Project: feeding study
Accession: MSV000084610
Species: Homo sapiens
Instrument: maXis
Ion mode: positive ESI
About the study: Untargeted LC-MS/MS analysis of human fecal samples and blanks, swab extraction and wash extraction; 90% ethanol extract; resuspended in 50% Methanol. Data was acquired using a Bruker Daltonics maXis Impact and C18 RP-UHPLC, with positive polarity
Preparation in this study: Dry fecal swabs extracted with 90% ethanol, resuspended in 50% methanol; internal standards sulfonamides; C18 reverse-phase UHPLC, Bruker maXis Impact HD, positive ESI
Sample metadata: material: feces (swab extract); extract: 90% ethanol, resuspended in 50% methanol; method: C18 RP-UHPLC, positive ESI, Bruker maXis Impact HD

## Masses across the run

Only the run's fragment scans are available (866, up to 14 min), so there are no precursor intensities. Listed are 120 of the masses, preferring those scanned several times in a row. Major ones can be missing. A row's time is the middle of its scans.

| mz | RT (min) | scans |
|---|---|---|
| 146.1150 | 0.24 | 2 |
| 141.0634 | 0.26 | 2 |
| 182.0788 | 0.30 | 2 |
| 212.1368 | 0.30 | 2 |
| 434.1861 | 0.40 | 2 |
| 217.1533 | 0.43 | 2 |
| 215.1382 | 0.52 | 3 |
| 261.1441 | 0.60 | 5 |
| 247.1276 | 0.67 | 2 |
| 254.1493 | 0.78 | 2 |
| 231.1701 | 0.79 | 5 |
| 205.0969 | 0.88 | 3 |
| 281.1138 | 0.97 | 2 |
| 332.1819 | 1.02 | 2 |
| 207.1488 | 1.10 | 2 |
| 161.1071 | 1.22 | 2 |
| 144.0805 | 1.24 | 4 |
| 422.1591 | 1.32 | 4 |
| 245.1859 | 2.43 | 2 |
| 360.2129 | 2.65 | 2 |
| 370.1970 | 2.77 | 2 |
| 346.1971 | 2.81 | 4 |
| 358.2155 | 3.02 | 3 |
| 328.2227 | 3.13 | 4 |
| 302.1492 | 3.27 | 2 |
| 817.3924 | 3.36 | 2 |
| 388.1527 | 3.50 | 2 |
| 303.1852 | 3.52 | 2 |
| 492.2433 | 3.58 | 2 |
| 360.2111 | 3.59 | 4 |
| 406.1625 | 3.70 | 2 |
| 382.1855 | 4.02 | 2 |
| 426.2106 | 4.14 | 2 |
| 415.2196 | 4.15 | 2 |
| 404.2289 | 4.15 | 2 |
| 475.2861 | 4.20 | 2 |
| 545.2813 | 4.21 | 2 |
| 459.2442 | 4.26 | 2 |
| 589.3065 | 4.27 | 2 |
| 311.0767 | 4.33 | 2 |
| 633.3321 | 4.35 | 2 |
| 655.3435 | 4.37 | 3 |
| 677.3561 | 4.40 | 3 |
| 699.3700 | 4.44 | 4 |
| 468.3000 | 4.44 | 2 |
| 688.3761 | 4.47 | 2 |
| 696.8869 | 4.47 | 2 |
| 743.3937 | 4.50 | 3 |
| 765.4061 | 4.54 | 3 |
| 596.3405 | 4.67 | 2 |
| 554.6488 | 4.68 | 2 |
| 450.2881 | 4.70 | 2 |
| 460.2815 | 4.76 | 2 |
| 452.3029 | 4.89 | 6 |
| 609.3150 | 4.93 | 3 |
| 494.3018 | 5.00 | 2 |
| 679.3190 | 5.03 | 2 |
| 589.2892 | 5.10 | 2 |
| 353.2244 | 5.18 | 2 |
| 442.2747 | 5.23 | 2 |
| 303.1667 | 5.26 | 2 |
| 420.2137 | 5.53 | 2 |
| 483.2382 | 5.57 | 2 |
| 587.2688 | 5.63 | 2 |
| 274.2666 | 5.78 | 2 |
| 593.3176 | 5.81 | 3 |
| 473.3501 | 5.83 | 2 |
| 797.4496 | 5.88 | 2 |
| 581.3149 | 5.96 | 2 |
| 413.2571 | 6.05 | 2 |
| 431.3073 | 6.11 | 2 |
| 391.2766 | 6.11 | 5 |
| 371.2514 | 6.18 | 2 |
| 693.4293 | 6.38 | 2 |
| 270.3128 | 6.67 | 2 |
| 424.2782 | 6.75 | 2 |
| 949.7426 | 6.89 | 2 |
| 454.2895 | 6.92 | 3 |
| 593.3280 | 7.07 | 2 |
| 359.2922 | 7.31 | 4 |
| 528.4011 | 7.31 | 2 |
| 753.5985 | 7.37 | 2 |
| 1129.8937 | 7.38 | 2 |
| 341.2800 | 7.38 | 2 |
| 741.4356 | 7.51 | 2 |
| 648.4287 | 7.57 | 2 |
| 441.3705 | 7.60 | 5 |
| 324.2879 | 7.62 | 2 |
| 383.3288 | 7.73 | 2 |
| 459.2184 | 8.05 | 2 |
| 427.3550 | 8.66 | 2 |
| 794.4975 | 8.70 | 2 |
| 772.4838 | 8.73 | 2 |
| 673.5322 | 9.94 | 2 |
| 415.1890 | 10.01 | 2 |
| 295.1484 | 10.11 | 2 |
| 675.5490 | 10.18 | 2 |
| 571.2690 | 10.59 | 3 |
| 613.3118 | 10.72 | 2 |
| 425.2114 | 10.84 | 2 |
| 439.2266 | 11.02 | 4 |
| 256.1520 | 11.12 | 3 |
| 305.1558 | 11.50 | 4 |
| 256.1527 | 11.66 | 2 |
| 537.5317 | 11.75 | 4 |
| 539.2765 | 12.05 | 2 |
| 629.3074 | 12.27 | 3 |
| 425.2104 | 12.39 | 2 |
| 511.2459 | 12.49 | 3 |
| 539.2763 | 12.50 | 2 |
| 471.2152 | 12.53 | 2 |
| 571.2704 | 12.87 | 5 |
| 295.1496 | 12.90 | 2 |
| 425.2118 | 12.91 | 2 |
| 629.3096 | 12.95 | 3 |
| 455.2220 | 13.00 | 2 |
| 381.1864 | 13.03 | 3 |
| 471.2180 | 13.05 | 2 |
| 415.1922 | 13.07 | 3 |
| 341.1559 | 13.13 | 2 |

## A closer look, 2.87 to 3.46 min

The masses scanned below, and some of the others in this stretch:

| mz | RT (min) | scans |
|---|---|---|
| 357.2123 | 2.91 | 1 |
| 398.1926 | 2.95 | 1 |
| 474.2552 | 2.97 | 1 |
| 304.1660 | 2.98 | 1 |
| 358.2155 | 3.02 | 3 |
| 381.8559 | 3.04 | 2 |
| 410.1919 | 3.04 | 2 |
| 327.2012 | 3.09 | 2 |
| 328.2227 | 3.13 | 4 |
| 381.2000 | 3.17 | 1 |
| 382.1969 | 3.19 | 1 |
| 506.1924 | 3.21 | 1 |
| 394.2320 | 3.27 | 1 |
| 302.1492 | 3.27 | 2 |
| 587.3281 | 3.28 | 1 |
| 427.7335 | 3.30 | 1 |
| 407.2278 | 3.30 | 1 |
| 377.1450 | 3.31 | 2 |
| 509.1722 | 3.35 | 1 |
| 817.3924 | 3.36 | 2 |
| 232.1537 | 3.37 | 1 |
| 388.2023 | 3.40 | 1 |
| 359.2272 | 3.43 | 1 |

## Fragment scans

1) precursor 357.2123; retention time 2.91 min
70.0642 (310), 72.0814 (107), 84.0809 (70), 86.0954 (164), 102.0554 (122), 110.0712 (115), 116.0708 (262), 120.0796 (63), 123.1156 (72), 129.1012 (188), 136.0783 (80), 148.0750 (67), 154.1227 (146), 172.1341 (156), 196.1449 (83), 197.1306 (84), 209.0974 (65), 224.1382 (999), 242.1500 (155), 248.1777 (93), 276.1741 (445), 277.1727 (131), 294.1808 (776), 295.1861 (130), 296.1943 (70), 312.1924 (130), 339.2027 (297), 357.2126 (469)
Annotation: Tentative composition C16H29N4O5+. Confidence 0.54.
Fragment ions: 70.0642 = C4H8N+; 72.0814 = C4H10N+; 84.0809 = C5H10N+; 86.0954 = C5H12N+; 102.0554 = C4H8NO2+; 110.0712 = C5H8N3+; 116.0708 = C5H10NO2+; 120.0796 = C8H10N+; 123.1156 = C9H15+; 129.1012 = C6H13N2O+; 148.0750 = C9H10NO+; 154.1227 = C9H16NO+; 172.1341 = C9H18NO2+; 196.1449 = C10H18N3O+; 224.1382 = C11H18N3O2+; 242.1500 = C11H20N3O3+; 248.1777 = C14H22N3O+; 277.1727 = C12H25N2O5+ (loss of C4H4N2); 294.1808 = C15H24N3O3+ (loss of CH5NO2); 296.1943 = C15H26N3O3+ (loss of CH3NO2); 312.1924 = C15H26N3O4+ (loss of CH3NO); 339.2027 = C16H27N4O4+ (loss of H2O); 357.2126 = C16H29N4O5+ precursor

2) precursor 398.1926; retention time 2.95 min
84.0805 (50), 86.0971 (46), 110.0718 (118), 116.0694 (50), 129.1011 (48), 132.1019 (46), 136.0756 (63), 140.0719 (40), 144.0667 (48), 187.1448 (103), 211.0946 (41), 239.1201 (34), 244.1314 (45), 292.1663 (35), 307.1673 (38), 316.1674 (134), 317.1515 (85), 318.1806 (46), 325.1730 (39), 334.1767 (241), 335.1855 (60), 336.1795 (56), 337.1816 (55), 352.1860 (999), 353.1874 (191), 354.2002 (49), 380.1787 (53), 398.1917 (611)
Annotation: Tentative composition C18H28N3O7+. Confidence 0.64.
Fragment ions: 84.0805 = C5H10N+; 86.0971 = C5H12N+; 110.0718 = C5H8N3+; 116.0694 = C5H10NO2+; 129.1011 = C6H13N2O+; 132.1019 = C6H14NO2+; 136.0756 = C8H10NO+; 140.0719 = C7H10NO2+; 144.0667 = C6H10NO3+; 187.1448 = C9H19N2O2+; 316.1674 = C17H22N3O3+; 317.1515 = C17H21N2O4+; 318.1806 = C17H24N3O3+ (loss of CH4O4); 334.1767 = C17H24N3O4+ (loss of CH2O2 + H2O); 352.1860 = C17H26N3O5+ (loss of CH2O2); 354.2002 = C17H28N3O5+ (loss of CO2); 380.1787 = C18H26N3O6+ (loss of H2O); 398.1917 = C18H28N3O7+ precursor

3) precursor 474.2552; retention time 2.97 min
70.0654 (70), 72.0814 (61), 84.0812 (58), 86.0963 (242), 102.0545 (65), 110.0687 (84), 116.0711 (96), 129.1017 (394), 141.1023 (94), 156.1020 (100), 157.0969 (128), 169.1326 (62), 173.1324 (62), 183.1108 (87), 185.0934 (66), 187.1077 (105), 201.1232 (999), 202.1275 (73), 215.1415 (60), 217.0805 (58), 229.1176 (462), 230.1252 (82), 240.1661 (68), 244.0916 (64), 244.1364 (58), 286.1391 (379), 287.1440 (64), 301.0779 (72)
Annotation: Ion C20H36N5O8+, likely [M+H]+ of C20H35N5O8; structure open. A better scan would help confirm this. Confidence 0.84.
Fragment ions: 70.0654 = C4H8N+; 72.0814 = C4H10N+; 84.0812 = C5H10N+; 86.0963 = C5H12N+; 102.0545 = C4H8NO2+; 116.0711 = C5H10NO2+; 129.1017 = C6H13N2O+; 141.1023 = C7H13N2O+; 156.1020 = C8H14NO2+; 157.0969 = C7H13N2O2+; 169.1326 = C9H17N2O+; 173.1324 = C13H17+; 187.1077 = C8H15N2O3+; 201.1232 = C9H17N2O3+; 215.1415 = C15H19O+; 217.0805 = C8H13N2O5+; 229.1176 = C10H17N2O4+; 230.1252 = C8H16N5O3+; 240.1661 = C7H22N5O4+; 244.0916 = C9H14N3O5+; 286.1391 = C12H20N3O5+; 301.0779 = C10H13N4O7+

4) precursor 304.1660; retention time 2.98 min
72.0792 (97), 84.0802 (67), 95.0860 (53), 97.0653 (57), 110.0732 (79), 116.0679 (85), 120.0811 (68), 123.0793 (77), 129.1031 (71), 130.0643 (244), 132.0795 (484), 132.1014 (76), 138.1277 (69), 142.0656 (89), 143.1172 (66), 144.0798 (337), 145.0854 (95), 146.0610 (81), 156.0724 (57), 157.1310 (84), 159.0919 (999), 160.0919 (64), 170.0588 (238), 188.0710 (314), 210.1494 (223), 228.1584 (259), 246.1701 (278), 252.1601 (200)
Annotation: Tentatively tryptophylvaline, CC(C)C(NC(=O)C(N)Cc1c[nH]c2ccccc12)C(=O)O or a related isomer (C16H21N3O3, [M+H]+). Confidence 0.69.
Fragment ions: 72.0792 = C4H10N+; 84.0802 = C5H10N+; 95.0860 = C7H11+; 97.0653 = C6H9O+; 120.0811 = C8H10N+; 129.1031 = C6H13N2O+; 130.0643 = C9H8N+; 132.0795 = C9H10N+; 132.1014 = C6H14NO2+; 138.1277 = C9H16N+; 142.0656 = C10H8N+; 143.1172 = C7H15N2O+; 144.0798 = C10H10N+; 146.0610 = C9H8NO+; 159.0919 = C10H11N2+; 170.0588 = C11H8NO+; 188.0710 = C11H10NO2+; 210.1494 = C12H20NO2+ (loss of C4H2N2O)

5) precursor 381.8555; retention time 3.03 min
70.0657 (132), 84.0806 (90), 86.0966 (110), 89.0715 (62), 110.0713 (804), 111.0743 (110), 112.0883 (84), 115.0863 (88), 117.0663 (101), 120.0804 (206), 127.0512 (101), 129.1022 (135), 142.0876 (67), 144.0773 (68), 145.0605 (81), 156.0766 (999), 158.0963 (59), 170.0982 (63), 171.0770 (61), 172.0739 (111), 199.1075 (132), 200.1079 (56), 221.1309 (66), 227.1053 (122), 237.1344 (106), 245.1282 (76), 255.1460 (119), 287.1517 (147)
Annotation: Low-mass fragments fit 142.0876 C7H12NO2+, 115.0863 C5H11N2O+, 89.0715 C3H9N2O+, 86.0966 C5H12N+, 84.0806 C5H10N+, 70.0657 C4H8N+.

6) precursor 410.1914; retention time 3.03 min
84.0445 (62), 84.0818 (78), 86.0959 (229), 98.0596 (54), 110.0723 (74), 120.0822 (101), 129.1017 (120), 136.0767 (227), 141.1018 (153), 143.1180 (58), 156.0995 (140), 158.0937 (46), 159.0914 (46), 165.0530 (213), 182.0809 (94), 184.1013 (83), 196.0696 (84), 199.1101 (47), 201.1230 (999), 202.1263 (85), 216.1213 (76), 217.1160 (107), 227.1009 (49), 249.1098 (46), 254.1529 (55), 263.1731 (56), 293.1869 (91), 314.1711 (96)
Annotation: Ion C19H28N3O7+, likely [M+H]+ of C19H27N3O7; structure open. Confidence 0.74.
Fragment ions: 84.0445 = C4H6NO+; 84.0818 = C5H10N+; 86.0959 = C5H12N+; 98.0596 = C5H8NO+; 120.0822 = C8H10N+; 129.1017 = C6H13N2O+; 136.0767 = C8H10NO+; 141.1018 = C7H13N2O+; 143.1180 = C7H15N2O+; 159.0914 = C10H11N2+; 182.0809 = C9H12NO3+; 196.0696 = C8H10N3O3+; 199.1101 = C14H15O+; 201.1230 = C9H17N2O3+; 216.1213 = C10H18NO4+; 217.1160 = C9H17N2O4+; 227.1009 = C10H15N2O4+; 254.1529 = C17H20NO+; 263.1731 = C15H23N2O2+; 293.1869 = C16H25N2O3+; 314.1711 = C14H24N3O5+ (loss of C5H4O2)
Chance of each structure for C19H27N3O7 [M+H]+: Asp-Leu-Tyr, CC(C)CC(NC(=O)C(N)CC(=O)O)C(=O)NC(Cc1ccc(O)cc1)C(=O)O, p=0.23; Ile-Asp-Tyr, CCC(C)C(N)C(=O)NC(CC(=O)O)C(=O)NC(Cc1ccc(O)cc1)C(=O)O, p=0.15; Asp-Ile-Tyr, CCC(C)C(NC(=O)C(N)CC(=O)O)C(=O)NC(Cc1ccc(O)cc1)C(=O)O, p=0.07; Leu-Asp-Tyr, CC(C)CC(N)C(=O)NC(CC(=O)O)C(=O)NC(Cc1ccc(O)cc1)C(=O)O, p=0.06; other, p=0.49

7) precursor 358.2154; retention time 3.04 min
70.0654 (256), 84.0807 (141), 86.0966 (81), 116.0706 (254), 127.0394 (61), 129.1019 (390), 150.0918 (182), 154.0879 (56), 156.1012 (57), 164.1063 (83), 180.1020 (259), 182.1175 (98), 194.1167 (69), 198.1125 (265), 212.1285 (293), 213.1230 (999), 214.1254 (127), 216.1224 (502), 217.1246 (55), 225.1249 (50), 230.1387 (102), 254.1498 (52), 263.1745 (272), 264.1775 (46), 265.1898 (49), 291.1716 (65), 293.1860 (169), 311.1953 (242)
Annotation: Low-mass fragments fit 116.0706 C5H10NO2+, 86.0966 C5H12N+, 84.0807 C5H10N+, 70.0654 C4H8N+.

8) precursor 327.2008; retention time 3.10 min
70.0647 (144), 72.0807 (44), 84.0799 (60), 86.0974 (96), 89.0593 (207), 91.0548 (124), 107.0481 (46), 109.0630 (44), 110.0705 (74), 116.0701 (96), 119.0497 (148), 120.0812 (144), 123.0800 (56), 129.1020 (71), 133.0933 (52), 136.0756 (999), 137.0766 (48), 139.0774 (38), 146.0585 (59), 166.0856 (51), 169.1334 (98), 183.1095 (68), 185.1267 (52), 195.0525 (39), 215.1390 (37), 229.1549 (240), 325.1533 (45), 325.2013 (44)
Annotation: Low-mass fragments fit 116.0701 C5H10NO2+, 89.0593 C4H9O2+, 86.0974 C5H12N+, 84.0799 C5H10N+, 70.0647 C4H8N+. Tentative formulas, best first: C15H27N4O4+, score 0.14.

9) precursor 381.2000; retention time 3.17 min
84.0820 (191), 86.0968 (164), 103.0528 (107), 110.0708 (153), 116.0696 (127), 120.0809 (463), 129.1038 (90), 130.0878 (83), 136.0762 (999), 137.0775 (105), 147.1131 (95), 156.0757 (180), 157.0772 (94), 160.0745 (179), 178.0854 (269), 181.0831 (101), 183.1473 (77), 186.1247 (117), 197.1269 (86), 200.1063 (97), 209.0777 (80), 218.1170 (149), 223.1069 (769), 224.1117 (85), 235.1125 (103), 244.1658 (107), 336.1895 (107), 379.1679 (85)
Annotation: Low-mass fragments fit 130.0878 C6H12NO2+, 129.1038 C6H13N2O+, 116.0696 C5H10NO2+, 86.0968 C5H12N+, 84.0820 C5H10N+. Tentative formulas, best first: C19H29N2O6+, score 0.26.

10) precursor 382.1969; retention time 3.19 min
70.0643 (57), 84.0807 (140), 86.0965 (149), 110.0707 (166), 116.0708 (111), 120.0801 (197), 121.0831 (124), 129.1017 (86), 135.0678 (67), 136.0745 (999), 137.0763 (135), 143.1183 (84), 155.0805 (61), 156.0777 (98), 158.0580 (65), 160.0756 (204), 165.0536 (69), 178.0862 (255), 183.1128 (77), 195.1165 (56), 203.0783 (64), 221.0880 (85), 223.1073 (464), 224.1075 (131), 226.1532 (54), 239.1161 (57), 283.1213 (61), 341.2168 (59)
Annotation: Ion C18H28N3O6+, likely [M+H]+ of C18H27N3O6; structure open. Confidence 0.93.
Fragment ions: 70.0643 = C4H8N+; 84.0807 = C5H10N+; 86.0965 = C5H12N+; 110.0707 = C5H8N3+; 116.0708 = C5H10NO2+; 120.0801 = C8H10N+; 129.1017 = C6H13N2O+; 136.0745 = C8H10NO+; 143.1183 = C7H15N2O+; 155.0805 = C7H11N2O2+; 158.0580 = C10H8NO+; 160.0756 = C10H10NO+; 165.0536 = C9H9O3+; 178.0862 = C10H12NO2+; 183.1128 = C9H15N2O2+; 195.1165 = C15H15+; 223.1073 = C11H15N2O3+; 224.1075 = C15H14NO+; 226.1532 = C11H20N3O2+; 239.1161 = C15H15N2O+
Chance of each structure for C18H27N3O6 [M+H]+: Ser-Tyr-Leu, CC(C)CC(NC(=O)C(Cc1ccc(O)cc1)NC(=O)C(N)CO)C(=O)O, p=0.08; Ser-Tyr-Ile, CCC(C)C(NC(=O)C(Cc1ccc(O)cc1)NC(=O)C(N)CO)C(=O)O, p=0.07; Tyr-Ser-Leu, CC(C)CC(NC(=O)C(CO)NC(=O)C(N)Cc1ccc(O)cc1)C(=O)O, p=0.03; other, p=0.82

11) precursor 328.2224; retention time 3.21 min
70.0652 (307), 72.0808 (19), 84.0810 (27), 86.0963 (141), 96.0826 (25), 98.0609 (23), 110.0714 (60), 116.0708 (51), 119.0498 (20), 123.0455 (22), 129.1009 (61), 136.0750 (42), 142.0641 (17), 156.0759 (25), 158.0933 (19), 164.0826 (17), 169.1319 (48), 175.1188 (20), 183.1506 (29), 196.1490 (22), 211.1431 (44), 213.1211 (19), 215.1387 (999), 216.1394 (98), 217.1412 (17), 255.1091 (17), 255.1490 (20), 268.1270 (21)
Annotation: Ion C16H30N3O4+, likely [M+H]+ of C16H29N3O4; structure open. Confidence 0.97.
Fragment ions: 70.0652 = C4H8N+; 86.0963 = C5H12N+; 110.0714 = C5H8N3+; 116.0708 = C5H10NO2+; 129.1009 = C6H13N2O+; 136.0750 = C8H10NO+; 169.1319 = C9H17N2O+; 211.1431 = C11H19N2O2+; 215.1387 = C10H19N2O3+
Chance of each structure for C16H29N3O4 [M+H]+: Leu-Pro-Val, CC(C)CC(N)C(=O)N1CCCC1C(=O)NC(C(=O)O)C(C)C, p=0.27; Ile-Pro-Val, CCC(C)C(N)C(=O)N1CCCC1C(=O)NC(C(=O)O)C(C)C, p=0.23; other, p=0.50

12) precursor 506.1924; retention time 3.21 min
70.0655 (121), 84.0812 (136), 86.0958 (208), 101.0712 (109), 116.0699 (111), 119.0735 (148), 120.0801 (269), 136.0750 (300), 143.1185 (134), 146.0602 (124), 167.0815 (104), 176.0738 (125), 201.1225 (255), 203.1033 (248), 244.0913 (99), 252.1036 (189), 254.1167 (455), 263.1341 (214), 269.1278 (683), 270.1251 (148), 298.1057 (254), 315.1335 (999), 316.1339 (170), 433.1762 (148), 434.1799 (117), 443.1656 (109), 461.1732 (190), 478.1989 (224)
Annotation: Ion C27H28N3O7+, likely [M+H]+ of C27H27N3O7; structure open. Confidence 0.92. Likely class: Carboxylic acids and derivatives. A better scan would help confirm this.
Fragment ions: 70.0655 = C4H8N+; 84.0812 = C5H10N+; 86.0958 = C5H12N+; 101.0712 = C4H9N2O+; 116.0699 = C5H10NO2+; 120.0801 = C8H10N+; 136.0750 = C8H10NO+; 143.1185 = C7H15N2O+; 146.0602 = C9H8NO+; 167.0815 = C8H11N2O2+; 201.1225 = C9H17N2O3+; 203.1033 = C8H15N2O4+; 244.0913 = C9H14N3O5+; 252.1036 = C16H14NO2+; 254.1167 = C16H16NO2+; 269.1278 = C16H17N2O2+; 433.1762 = C25H25N2O5+ (loss of C2H3NO2); 461.1732 = C26H25N2O6+ (loss of CH3NO); 478.1989 = C26H28N3O6+ (loss of CO)
Chance of each structure for C27H27N3O7 [M+H]+: NC1Cc2ccc(O)c(c2)Oc2ccc(cc2)CC(C(=O)O)NC(=O)C(Cc2ccc(O)cc2)NC1=O (in silico), p=0.13; other, p=0.87

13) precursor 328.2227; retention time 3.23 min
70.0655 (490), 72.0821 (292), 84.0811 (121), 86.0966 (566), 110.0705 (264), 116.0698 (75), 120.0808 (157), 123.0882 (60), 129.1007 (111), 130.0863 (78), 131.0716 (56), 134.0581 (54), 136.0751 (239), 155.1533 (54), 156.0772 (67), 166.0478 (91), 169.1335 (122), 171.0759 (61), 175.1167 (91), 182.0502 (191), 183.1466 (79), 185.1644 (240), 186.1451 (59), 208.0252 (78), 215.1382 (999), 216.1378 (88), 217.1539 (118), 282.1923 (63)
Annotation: Ion C16H30N3O4+, likely [M+H]+ of C16H29N3O4; structure open. Confidence 0.97.
Fragment ions: 70.0655 = C4H8N+; 72.0821 = C4H10N+; 84.0811 = C5H10N+; 86.0966 = C5H12N+; 110.0705 = C5H8N3+; 116.0698 = C5H10NO2+; 120.0808 = C8H10N+; 129.1007 = C6H13N2O+; 130.0863 = C6H12NO2+; 131.0716 = C6H11O3+; 134.0581 = C8H8NO+; 136.0751 = C8H10NO+; 155.1533 = C9H19N2+; 156.0772 = C6H10N3O2+; 166.0478 = C8H8NO3+; 169.1335 = C9H17N2O+; 171.0759 = C7H11N2O3+; 183.1466 = C10H19N2O+; 185.1644 = C10H21N2O+; 215.1382 = C10H19N2O3+; 216.1378 = C14H18NO+; 217.1539 = C10H21N2O3+
Chance of each structure for C16H29N3O4 [M+H]+: Ile-Pro-Val, CCC(C)C(N)C(=O)N1CCCC1C(=O)NC(C(=O)O)C(C)C, p=0.06; Leu-Val-Pro, CC(C)CC(N)C(=O)NC(C(=O)N1CCCC1C(=O)O)C(C)C, p=0.04; other, p=0.90

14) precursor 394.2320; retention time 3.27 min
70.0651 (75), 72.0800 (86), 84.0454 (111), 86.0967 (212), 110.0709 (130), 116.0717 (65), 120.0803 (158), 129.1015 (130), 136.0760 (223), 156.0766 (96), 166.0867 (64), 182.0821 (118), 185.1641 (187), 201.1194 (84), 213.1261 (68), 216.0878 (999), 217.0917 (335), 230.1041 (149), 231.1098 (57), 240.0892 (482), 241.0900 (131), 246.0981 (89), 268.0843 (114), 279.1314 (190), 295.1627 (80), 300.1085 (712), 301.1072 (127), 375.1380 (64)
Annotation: Tentative composition C20H32N3O5+. Confidence 0.54.
Fragment ions: 70.0651 = C4H8N+; 72.0800 = C4H10N+; 84.0454 = C4H6NO+; 86.0967 = C5H12N+; 110.0709 = C5H8N3+; 116.0717 = C5H10NO2+; 120.0803 = C8H10N+; 129.1015 = C6H13N2O+; 136.0760 = C8H10NO+; 156.0766 = C6H10N3O2+; 166.0867 = C9H12NO2+; 182.0821 = C9H12NO3+; 185.1641 = C10H21N2O+; 213.1261 = C15H17O+; 216.0878 = C9H14NO5+; 279.1314 = C14H19N2O4+; 295.1627 = C15H23N2O4+ (loss of C5H9NO)

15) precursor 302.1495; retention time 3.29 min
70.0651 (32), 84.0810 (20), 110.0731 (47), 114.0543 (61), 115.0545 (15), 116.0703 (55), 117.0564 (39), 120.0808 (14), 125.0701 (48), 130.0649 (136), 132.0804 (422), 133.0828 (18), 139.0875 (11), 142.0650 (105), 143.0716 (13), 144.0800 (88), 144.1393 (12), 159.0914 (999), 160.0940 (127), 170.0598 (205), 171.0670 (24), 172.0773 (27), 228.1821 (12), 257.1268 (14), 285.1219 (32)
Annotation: Level 3: C16H19N3O3 | [M+H]+ | trp-pro or isomer | NC(Cc1c[nH]c2ccccc12)C(=O)N1CCCC1C(=O)O.
Fragment ions: 132.0804 = C9H10N+; 144.0800 = C10H10N+; 159.0914 = C10H11N2+; 170.0598 = C11H8NO+; 257.1268 = C15H17N2O2+ (loss of CH3NO); 285.1219 = C16H17N2O3+ (loss of NH3)

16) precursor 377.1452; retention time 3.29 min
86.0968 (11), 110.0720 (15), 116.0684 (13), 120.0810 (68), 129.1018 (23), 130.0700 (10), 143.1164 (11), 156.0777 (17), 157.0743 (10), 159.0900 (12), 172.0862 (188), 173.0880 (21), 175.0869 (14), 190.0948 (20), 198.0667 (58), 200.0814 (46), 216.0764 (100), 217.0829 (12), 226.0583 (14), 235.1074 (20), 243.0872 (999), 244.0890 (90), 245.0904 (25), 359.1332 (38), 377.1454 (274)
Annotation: [M+H]+ of C17H20N4O6. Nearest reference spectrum Riboflavin, Cc1cc2nc3c(=O)[nH]c(=O)nc-3n(CC(O)C(O)C(O)CO)c2cc1C; the fit is partial, so an isomer is as likely.
Fragment ions: 172.0862 = C10H10N3+; 198.0667 = C11H8N3O+; 200.0814 = C11H10N3O+; 359.1332 = C17H19N4O5+ (loss of H2O); 377.1454 = C17H21N4O6+ precursor

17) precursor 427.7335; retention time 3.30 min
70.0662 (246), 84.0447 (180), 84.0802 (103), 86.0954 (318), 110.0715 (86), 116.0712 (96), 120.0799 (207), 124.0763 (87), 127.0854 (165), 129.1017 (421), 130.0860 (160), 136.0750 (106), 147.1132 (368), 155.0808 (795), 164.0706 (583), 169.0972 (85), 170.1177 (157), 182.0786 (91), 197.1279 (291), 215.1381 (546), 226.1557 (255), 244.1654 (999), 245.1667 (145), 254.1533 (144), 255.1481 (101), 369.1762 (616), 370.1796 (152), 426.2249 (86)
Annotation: Low-mass fragments fit 116.0712 C5H10NO2+, 86.0954 C5H12N+, 84.0802 C5H10N+, 84.0447 C4H6NO+, 70.0662 C4H8N+.

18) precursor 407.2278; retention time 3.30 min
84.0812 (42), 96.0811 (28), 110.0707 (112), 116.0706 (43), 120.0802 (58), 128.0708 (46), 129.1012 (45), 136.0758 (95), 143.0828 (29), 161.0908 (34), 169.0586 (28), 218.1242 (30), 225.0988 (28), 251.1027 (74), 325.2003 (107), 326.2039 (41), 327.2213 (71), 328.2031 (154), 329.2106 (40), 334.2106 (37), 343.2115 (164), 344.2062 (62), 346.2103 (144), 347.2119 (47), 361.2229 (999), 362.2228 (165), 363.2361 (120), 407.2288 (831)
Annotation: Precursor loses CO2 to 363.2361, CH2O2 to 361.2229, CH2O2 + H2O to 343.2115. Tentative formulas, best first: C20H31N4O5+, score 0.51. Top candidate: [M+H]+ of C20H30N4O5. Assuming C20H31N4O5+: fragment formulas: 363.2361 C19H31N4O3+, 361.2229 C19H29N4O3+, 346.2103 C19H28N3O3+, 343.2115 C19H27N4O2+, 328.2031 C19H26N3O2+, 251.1027 C12H15N2O4+, 136.0758 C8H10NO+, 129.1012 C6H13N2O+, 128.0708 C6H10NO2+, 120.0802 C8H10N+, 116.0706 C5H10NO2+, 110.0707 C5H8N3+, 84.0812 C5H10N+.

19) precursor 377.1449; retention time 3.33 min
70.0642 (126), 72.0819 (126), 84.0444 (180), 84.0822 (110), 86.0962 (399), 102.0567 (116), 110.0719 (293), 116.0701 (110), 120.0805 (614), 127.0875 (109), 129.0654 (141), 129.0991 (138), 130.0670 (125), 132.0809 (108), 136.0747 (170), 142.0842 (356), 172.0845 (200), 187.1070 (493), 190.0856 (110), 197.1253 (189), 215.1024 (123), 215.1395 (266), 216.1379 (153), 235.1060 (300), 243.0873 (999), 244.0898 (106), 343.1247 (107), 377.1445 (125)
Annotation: Tentatively Riboflavin, Cc1cc2nc3c(=O)[nH]c(=O)nc-3n(CC(O)C(O)C(O)CO)c2cc1C (C17H20N4O6, [M+H]+). Confidence 0.56. Likely class: Pteridines and derivatives.
Fragment ions: 70.0642 = C4H8N+; 72.0819 = C4H10N+; 84.0444 = C4H6NO+; 84.0822 = C5H10N+; 86.0962 = C5H12N+; 110.0719 = C5H8N3+; 116.0701 = C5H10NO2+; 120.0805 = C8H10N+; 127.0875 = C6H11N2O+; 129.0654 = C5H9N2O2+; 132.0809 = C9H10N+; 136.0747 = C8H10NO+; 187.1070 = C8H15N2O3+; 190.0856 = C11H12NO2+; 215.1024 = C9H15N2O4+; 216.1379 = C14H18NO+; 235.1060 = C12H15N2O3+; 377.1445 = C17H21N4O6+ precursor
Chance of each structure for C17H20N4O6 [M+H]+: Riboflavin, Cc1cc2nc3c(=O)[nH]c(=O)nc-3n(CC(O)C(O)C(O)CO)c2cc1C, p=0.56; Cc1cc2nc3[nH]c(=O)n(CC(O)C(O)C(O)CO)c(=O)c3nc2cc1C, p=0.09; Cc1cc2nc(-c3nnco3)c(=O)n(CC(O)C(O)C(O)CO)c2cc1C, p=0.08; Cc1cccc2c1nc1c(=O)n(C)c(=O)nc-1n2CC(O)C(O)C(O)CO, p=0.06; other, p=0.21

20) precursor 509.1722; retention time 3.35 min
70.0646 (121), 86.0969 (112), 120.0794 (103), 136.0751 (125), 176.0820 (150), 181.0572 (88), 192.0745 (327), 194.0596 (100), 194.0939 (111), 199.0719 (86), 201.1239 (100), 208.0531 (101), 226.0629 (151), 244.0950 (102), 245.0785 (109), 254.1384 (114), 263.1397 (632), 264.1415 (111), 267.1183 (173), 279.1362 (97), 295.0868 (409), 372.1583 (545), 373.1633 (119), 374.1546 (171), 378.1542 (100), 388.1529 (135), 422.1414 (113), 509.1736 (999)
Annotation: Low-mass fragments fit 86.0969 C5H12N+, 70.0646 C4H8N+.

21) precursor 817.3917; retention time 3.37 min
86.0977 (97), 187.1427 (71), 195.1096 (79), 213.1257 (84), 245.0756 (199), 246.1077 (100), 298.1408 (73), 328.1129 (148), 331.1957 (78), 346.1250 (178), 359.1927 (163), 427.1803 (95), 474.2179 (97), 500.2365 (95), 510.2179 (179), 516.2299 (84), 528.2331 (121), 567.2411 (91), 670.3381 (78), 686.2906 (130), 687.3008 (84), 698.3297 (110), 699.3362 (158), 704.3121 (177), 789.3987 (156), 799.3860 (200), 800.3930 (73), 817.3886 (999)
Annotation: Precursor loses H2O to 799.3860, CO to 789.3987. Low-mass fragments fit 86.0977 C5H12N+.

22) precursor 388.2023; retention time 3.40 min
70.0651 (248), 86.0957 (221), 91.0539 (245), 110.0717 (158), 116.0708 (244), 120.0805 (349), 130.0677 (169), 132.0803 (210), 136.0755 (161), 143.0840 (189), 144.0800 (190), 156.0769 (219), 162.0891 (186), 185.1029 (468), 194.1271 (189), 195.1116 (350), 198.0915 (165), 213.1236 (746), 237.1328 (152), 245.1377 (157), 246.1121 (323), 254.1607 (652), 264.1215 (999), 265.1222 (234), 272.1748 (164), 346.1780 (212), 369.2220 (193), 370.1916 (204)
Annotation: Precursor loses H2O to 370.1916. Low-mass fragments fit 116.0708 C5H10NO2+, 86.0957 C5H12N+, 70.0651 C4H8N+.

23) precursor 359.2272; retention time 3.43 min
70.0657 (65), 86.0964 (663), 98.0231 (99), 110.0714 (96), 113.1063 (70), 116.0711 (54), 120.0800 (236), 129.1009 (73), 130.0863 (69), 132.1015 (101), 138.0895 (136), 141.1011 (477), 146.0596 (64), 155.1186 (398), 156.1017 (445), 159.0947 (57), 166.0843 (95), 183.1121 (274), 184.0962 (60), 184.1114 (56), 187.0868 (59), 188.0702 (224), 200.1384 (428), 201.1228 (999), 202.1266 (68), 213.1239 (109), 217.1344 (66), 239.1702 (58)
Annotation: Tentatively Asn-Ile-Leu, CCC(C)C(NC(=O)C(N)CC(N)=O)C(=O)NC(CC(C)C)C(=O)O or a related isomer (C16H30N4O5, [M+H]+). Confidence 0.52.
Fragment ions: 70.0657 = C4H8N+; 86.0964 = C5H12N+; 98.0231 = C4H4NO2+; 110.0714 = C5H8N3+; 113.1063 = C6H13N2+; 116.0711 = C5H10NO2+; 120.0800 = C8H10N+; 129.1009 = C6H13N2O+; 130.0863 = C6H12NO2+; 132.1015 = C6H14NO2+; 141.1011 = C7H13N2O+; 146.0596 = C9H8NO+; 155.1186 = C8H15N2O+; 156.1017 = C8H14NO2+; 183.1121 = C9H15N2O2+; 184.0962 = C9H14NO3+; 184.1114 = C13H14N+; 187.0868 = C11H11N2O+; 188.0702 = C11H10NO2+; 200.1384 = C9H18N3O2+; 201.1228 = C9H17N2O3+; 213.1239 = C10H17N2O3+; 217.1344 = C13H17N2O+; 239.1702 = C8H23N4O4+

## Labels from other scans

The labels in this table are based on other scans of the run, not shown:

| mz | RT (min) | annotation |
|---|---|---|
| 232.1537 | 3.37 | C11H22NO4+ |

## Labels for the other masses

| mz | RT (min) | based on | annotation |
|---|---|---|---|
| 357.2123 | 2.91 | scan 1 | tentatively C16H29N4O5+ |
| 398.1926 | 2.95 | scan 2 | tentatively C18H28N3O7+ |
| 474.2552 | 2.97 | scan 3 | probably C20H35N5O8 [M+H]+ |
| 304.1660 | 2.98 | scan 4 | tentatively tryptophylvaline or an isomer, C16H21N3O3 [M+H]+ |
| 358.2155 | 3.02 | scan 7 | unknown |
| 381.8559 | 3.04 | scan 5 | unknown |
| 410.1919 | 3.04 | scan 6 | probably C19H27N3O7 [M+H]+ |
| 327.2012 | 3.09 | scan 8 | unknown |
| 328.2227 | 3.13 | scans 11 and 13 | probably C16H29N3O4 [M+H]+ |
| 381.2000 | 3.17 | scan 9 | unknown |
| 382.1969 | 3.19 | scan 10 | probably C18H27N3O6 [M+H]+ |
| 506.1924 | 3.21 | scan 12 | probably C27H27N3O7 [M+H]+ |
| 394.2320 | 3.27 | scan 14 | tentatively C20H32N3O5+ |
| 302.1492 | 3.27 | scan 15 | tentatively trp-pro or an isomer, C16H19N3O3 [M+H]+ |
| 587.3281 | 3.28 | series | probably an ethoxylated polymer, in a series 44.026 Da apart in neutral mass |
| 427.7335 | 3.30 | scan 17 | unknown |
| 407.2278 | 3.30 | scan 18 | unknown |
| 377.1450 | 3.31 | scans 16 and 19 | tentatively Riboflavin or an isomer, C17H20N4O6 [M+H]+ |
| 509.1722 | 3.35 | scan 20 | unknown |
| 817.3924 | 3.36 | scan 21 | unknown |
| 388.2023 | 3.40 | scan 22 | unknown |
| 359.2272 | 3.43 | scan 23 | tentatively Asn-Ile-Leu or an isomer, C16H30N4O5 [M+H]+ |